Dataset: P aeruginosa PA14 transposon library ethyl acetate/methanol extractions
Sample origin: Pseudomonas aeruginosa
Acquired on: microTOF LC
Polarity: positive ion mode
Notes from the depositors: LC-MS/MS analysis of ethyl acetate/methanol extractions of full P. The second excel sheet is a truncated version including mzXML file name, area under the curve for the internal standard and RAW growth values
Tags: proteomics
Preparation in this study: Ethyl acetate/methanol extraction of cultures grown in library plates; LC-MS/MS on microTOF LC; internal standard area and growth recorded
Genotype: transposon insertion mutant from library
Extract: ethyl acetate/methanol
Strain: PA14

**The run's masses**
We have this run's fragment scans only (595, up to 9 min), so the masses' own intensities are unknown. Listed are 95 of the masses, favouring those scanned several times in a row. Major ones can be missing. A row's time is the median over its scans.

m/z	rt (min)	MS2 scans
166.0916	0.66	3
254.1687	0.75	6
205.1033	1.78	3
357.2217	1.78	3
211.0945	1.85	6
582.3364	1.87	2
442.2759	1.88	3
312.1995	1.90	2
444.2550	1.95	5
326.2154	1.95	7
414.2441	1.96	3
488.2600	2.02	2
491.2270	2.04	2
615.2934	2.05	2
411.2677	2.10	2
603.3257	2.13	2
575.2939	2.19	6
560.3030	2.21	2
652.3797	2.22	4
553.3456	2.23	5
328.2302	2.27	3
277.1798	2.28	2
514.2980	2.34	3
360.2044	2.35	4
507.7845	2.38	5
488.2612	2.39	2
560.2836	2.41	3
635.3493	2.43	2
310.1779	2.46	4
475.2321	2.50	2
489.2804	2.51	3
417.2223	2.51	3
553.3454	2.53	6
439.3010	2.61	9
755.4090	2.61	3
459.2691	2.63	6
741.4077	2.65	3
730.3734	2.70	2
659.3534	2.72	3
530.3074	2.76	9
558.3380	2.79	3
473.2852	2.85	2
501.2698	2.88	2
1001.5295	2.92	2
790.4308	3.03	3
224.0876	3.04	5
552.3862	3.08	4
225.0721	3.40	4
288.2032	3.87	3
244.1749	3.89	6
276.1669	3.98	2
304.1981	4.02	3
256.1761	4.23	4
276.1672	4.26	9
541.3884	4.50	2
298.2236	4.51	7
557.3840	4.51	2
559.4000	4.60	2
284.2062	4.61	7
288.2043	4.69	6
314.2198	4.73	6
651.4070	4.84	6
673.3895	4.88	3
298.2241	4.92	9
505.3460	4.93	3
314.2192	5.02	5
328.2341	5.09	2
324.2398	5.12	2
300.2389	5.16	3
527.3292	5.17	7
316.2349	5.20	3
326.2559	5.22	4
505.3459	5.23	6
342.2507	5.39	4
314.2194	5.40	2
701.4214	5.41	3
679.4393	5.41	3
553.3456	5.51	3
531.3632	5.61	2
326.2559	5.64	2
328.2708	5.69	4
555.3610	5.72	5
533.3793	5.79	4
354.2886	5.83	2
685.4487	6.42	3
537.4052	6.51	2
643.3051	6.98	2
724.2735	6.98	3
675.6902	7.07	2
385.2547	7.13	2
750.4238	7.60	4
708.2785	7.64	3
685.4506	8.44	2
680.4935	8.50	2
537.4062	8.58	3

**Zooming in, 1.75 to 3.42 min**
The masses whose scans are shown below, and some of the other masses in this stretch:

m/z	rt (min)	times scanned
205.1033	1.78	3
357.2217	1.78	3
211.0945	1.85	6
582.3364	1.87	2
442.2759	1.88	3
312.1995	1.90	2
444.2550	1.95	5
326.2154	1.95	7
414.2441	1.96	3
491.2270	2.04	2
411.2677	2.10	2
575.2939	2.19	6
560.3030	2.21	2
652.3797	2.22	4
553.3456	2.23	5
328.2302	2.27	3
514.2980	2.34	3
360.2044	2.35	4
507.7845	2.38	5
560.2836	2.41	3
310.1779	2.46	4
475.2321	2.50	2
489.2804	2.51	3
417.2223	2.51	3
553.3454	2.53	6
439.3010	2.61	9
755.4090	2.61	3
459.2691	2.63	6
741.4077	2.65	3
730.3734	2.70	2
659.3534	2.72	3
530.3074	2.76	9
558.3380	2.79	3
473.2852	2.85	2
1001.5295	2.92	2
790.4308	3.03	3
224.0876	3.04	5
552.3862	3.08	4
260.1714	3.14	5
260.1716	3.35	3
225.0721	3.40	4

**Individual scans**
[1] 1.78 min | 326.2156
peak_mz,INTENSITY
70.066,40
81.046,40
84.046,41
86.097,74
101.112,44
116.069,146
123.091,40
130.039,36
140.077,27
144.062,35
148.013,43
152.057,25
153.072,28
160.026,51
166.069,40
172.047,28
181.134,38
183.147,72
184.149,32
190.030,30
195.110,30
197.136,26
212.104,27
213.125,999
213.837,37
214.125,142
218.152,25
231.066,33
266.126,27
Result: Best ion formula, uncertain: C21H28NO2+. This scan alone may not settle the call. Confidence 0.64.
Assigned peaks: 84.046 C4H6NO+ | 86.097 C5H12N+ | 116.069 C5H10NO2+ | 213.125 C15H17O+

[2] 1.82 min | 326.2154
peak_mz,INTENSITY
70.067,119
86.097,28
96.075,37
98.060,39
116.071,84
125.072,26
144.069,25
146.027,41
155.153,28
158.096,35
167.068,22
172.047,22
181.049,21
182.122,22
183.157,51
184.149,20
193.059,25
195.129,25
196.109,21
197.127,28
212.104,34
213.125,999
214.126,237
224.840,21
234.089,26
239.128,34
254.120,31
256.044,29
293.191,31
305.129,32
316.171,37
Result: Best ion formula, uncertain: C21H28NO2+. This scan alone may not settle the call. Confidence 0.64.
Assigned peaks: 116.071 C5H10NO2+ | 213.125 C15H17O+

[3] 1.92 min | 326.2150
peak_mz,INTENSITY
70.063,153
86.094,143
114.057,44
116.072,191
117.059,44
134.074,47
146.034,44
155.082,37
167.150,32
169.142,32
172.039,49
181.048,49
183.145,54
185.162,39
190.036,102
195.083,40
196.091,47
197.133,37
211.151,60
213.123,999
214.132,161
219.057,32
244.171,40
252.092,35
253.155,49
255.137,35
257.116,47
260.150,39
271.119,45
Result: Best ion formula, uncertain: C21H28NO2+. This scan alone may not settle the call. Much of the strong signal is not assigned to this ion.

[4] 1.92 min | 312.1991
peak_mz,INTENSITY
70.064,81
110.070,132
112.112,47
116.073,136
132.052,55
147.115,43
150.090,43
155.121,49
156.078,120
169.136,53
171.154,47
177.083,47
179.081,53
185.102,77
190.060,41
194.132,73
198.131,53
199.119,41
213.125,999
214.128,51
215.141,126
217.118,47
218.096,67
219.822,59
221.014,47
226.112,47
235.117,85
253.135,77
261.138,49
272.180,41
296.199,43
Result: Best ion formula, uncertain: C20H26NO2+. This scan alone may not settle the call. Confidence 0.60.
Assigned peaks: 70.064 C4H8N+ | 112.112 C7H14N+ | 150.090 C9H12NO+ | 213.125 C15H17O+ (C5H9NO lost) | 215.141 C15H19O+ (C5H7NO lost)

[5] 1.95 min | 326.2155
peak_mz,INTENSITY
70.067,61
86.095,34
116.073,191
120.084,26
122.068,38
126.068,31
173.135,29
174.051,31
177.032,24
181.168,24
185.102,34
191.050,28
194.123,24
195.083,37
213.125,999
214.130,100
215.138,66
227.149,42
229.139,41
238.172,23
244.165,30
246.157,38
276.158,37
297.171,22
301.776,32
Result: Best ion formula, uncertain: C21H28NO2+. This scan alone may not settle the call. Confidence 0.74.
Assigned peaks: 70.067 C4H8N+ | 213.125 C15H17O+

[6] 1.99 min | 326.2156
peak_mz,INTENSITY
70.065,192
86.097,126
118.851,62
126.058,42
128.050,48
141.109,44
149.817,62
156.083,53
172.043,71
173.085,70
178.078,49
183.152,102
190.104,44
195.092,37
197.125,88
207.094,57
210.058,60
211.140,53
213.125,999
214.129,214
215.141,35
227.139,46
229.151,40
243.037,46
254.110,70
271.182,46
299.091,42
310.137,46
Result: Best ion formula, uncertain: C21H28NO2+. This scan alone may not settle the call. Confidence 0.73.
Assigned peaks: 70.065 C4H8N+ | 86.097 C5H12N+ | 128.050 C9H6N+ | 213.125 C15H17O+

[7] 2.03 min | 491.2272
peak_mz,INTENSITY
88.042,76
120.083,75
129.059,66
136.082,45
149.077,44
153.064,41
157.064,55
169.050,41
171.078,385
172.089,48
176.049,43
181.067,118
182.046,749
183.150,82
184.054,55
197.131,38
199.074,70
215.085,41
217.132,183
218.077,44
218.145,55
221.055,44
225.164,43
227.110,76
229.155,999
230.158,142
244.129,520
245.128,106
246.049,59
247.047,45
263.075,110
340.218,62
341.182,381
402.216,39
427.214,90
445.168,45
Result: Best ion formula, uncertain: C22H31N6O7+. This ion alone may not settle the call. Confidence 0.55.
Assigned peaks: 157.064 C11H9O+ | 183.150 C10H19N2O+ | 215.085 C17H11+ | 218.077 C7H12N3O5+ | 229.155 C11H21N2O3+ | 244.129 C10H18N3O4+ | 245.128 C14H17N2O2+ | 247.047 C10H7N4O4+ | 445.168 C21H25N4O7+ (CH6N2 lost)

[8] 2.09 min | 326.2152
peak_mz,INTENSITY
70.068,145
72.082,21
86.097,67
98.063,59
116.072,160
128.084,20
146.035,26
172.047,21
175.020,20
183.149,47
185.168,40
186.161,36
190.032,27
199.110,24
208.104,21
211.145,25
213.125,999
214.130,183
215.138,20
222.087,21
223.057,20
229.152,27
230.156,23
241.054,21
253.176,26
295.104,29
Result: Best ion formula, uncertain: C21H28NO2+. This scan alone may not settle the call. Confidence 0.59.
Assigned peaks: 86.097 C5H12N+ | 116.072 C5H10NO2+ | 213.125 C15H17O+

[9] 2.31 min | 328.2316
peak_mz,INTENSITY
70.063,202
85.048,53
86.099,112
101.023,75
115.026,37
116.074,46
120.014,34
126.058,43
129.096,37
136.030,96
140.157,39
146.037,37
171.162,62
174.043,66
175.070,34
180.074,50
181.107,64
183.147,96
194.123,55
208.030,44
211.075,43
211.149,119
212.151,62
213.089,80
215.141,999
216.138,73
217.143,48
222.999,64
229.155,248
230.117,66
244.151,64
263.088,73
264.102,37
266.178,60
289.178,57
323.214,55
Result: Best ion formula, uncertain: C14H34NO7+. This spectrum alone may not be enough to confirm it. Much of the strong signal is not assigned to this ion.

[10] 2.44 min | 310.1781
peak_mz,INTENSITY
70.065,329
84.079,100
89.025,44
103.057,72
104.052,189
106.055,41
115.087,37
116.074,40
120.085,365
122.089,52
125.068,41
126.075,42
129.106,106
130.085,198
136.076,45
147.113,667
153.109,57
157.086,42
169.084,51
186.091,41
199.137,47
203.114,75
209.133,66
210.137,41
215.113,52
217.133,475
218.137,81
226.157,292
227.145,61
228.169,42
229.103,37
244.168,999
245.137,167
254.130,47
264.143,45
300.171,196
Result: Best ion formula, uncertain: C15H24N3O4+. This spectrum alone may not be enough to confirm it. Confidence 0.52.
Assigned peaks: 70.065 C4H8N+ | 84.079 C5H10N+ | 130.085 C6H12NO2+ | 136.076 C8H10NO+ | 147.113 C6H15N2O2+ | 157.086 C8H13O3+ | 186.091 C12H12NO+ | 217.133 C13H17N2O+ (C2H7NO3 lost) | 226.157 C11H20N3O2+ (C4H4O2 lost) | 228.169 C11H22N3O2+ (C4H2O2 lost) | 244.168 C11H22N3O3+ (C4H2O lost)
Ranked candidates for C15H23N3O4 [M+H]+: Pro-Pro-Pro, O=C(O)C1CCCN1C(=O)C1CCCN1C(=O)C1CCCN1: 29% | not listed: 71%

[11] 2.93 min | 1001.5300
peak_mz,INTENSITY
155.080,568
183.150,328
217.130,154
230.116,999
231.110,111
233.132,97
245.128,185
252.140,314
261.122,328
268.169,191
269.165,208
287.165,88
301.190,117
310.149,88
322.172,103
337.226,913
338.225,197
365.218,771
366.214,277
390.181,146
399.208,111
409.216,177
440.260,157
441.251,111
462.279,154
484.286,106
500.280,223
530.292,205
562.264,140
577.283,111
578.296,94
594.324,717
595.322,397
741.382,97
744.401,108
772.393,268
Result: Best ion formula, uncertain: C47H73N10O14+. This spectrum alone may not be enough to confirm it. Confidence 0.51.
Assigned peaks: 183.150 C10H19N2O+ | 217.130 C8H17N4O3+ | 233.132 C18H17+
Ranked candidates for C47H72N10O14 [M+H]+: CC(C)CC(NC(=O)C(NC(=O)C1CCCN1C(=O)C(CCC(=O)O)NC(=O)C(CCC(N)=O)NC(=O)C(N)Cc1ccc(O)cc1)C(C)C)C(=O)NCC(=O)N1CCCC1C(=O)NC(C(=O)O)C(C)C: 19% | not listed: 81%

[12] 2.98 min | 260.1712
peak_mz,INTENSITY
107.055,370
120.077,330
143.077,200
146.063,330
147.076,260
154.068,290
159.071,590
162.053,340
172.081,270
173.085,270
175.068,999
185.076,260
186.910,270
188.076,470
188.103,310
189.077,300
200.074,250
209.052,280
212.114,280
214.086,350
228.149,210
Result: Probably not a sample metabolite as such: calcium adduct ion, CaC15H26N+. This scan alone may not settle the call. Confidence 0.65.

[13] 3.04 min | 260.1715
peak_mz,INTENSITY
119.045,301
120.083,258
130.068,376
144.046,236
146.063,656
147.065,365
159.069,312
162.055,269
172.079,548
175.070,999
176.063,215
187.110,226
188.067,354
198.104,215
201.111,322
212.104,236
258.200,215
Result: Probably not a sample metabolite as such: calcium adduct ion, CaC15H26N+. This scan alone may not settle the call. Confidence 0.67.

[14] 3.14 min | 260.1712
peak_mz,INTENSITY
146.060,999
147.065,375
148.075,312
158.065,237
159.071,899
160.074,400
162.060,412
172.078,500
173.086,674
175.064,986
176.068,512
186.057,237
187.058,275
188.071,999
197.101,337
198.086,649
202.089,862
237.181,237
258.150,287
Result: Probably not a sample metabolite as such: calcium adduct ion, CaC15H26N+. This scan alone may not settle the call. Confidence 0.61.

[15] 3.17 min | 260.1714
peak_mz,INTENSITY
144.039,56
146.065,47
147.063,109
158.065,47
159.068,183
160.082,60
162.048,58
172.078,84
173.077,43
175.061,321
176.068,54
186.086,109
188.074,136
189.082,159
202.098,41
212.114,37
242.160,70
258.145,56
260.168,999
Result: Probably not a sample metabolite as such: calcium adduct ion, CaC15H26N+. This scan alone may not settle the call. Confidence 0.68.

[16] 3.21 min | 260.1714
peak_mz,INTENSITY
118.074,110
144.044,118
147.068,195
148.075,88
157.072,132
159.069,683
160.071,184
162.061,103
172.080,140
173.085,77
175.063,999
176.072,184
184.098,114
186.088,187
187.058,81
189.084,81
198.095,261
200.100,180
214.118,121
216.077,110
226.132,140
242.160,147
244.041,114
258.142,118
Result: Probably not a sample metabolite as such: calcium adduct ion, CaC15H26N+. This scan alone may not settle the call. Confidence 0.64.

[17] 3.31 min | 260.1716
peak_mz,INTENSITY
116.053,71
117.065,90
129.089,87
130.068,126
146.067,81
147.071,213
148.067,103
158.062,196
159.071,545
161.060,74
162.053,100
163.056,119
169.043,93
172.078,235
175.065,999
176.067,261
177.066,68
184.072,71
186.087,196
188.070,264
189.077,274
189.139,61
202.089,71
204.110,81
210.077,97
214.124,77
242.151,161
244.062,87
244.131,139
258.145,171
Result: Probably not a sample metabolite as such: calcium adduct ion, CaC15H26N+. This scan alone may not settle the call. Confidence 0.73.

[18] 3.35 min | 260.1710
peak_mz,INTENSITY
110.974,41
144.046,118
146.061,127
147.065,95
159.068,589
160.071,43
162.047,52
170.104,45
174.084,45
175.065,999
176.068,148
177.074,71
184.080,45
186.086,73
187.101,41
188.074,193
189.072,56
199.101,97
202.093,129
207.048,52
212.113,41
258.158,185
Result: Probably not a sample metabolite as such: calcium adduct ion, CaC15H26N+. Confidence 0.74.

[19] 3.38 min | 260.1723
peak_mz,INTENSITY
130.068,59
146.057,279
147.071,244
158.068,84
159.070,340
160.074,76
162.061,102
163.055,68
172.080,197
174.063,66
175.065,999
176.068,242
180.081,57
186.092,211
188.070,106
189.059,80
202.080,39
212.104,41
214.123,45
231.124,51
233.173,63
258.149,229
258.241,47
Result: Probably not a sample metabolite as such: calcium adduct ion, CaC15H26N+. This scan alone may not settle the call. Confidence 0.70.

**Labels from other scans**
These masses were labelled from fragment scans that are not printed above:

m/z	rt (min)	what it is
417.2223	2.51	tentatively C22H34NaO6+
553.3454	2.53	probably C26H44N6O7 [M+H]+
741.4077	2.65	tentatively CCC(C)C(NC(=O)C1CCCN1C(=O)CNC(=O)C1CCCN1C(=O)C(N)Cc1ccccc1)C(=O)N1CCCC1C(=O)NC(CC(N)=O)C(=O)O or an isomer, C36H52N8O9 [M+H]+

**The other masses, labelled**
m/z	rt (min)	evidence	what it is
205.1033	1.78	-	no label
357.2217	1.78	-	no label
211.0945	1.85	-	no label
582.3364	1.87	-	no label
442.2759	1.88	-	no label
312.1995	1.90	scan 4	tentatively C20H26NO2+
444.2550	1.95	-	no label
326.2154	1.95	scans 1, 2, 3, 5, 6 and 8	tentatively C21H28NO2+
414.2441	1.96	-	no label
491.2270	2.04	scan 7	tentatively C22H31N6O7+
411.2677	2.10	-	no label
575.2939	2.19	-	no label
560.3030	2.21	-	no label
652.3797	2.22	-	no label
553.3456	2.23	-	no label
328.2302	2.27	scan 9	tentatively C14H34NO7+ (the spectrum may be mixed)
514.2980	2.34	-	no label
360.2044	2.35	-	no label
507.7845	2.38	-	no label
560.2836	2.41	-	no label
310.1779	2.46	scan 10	tentatively C15H24N3O4+
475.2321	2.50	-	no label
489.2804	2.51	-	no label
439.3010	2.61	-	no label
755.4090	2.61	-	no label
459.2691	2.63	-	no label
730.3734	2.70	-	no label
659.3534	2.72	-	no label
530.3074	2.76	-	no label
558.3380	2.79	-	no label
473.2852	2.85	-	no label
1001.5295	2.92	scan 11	tentatively C47H73N10O14+
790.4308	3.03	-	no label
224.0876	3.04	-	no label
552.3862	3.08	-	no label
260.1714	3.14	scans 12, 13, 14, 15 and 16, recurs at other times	probably a calcium adduct ion (perhaps background, or a peak's tail)
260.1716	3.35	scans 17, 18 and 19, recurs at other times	probably a calcium adduct ion (perhaps background, or a peak's tail)
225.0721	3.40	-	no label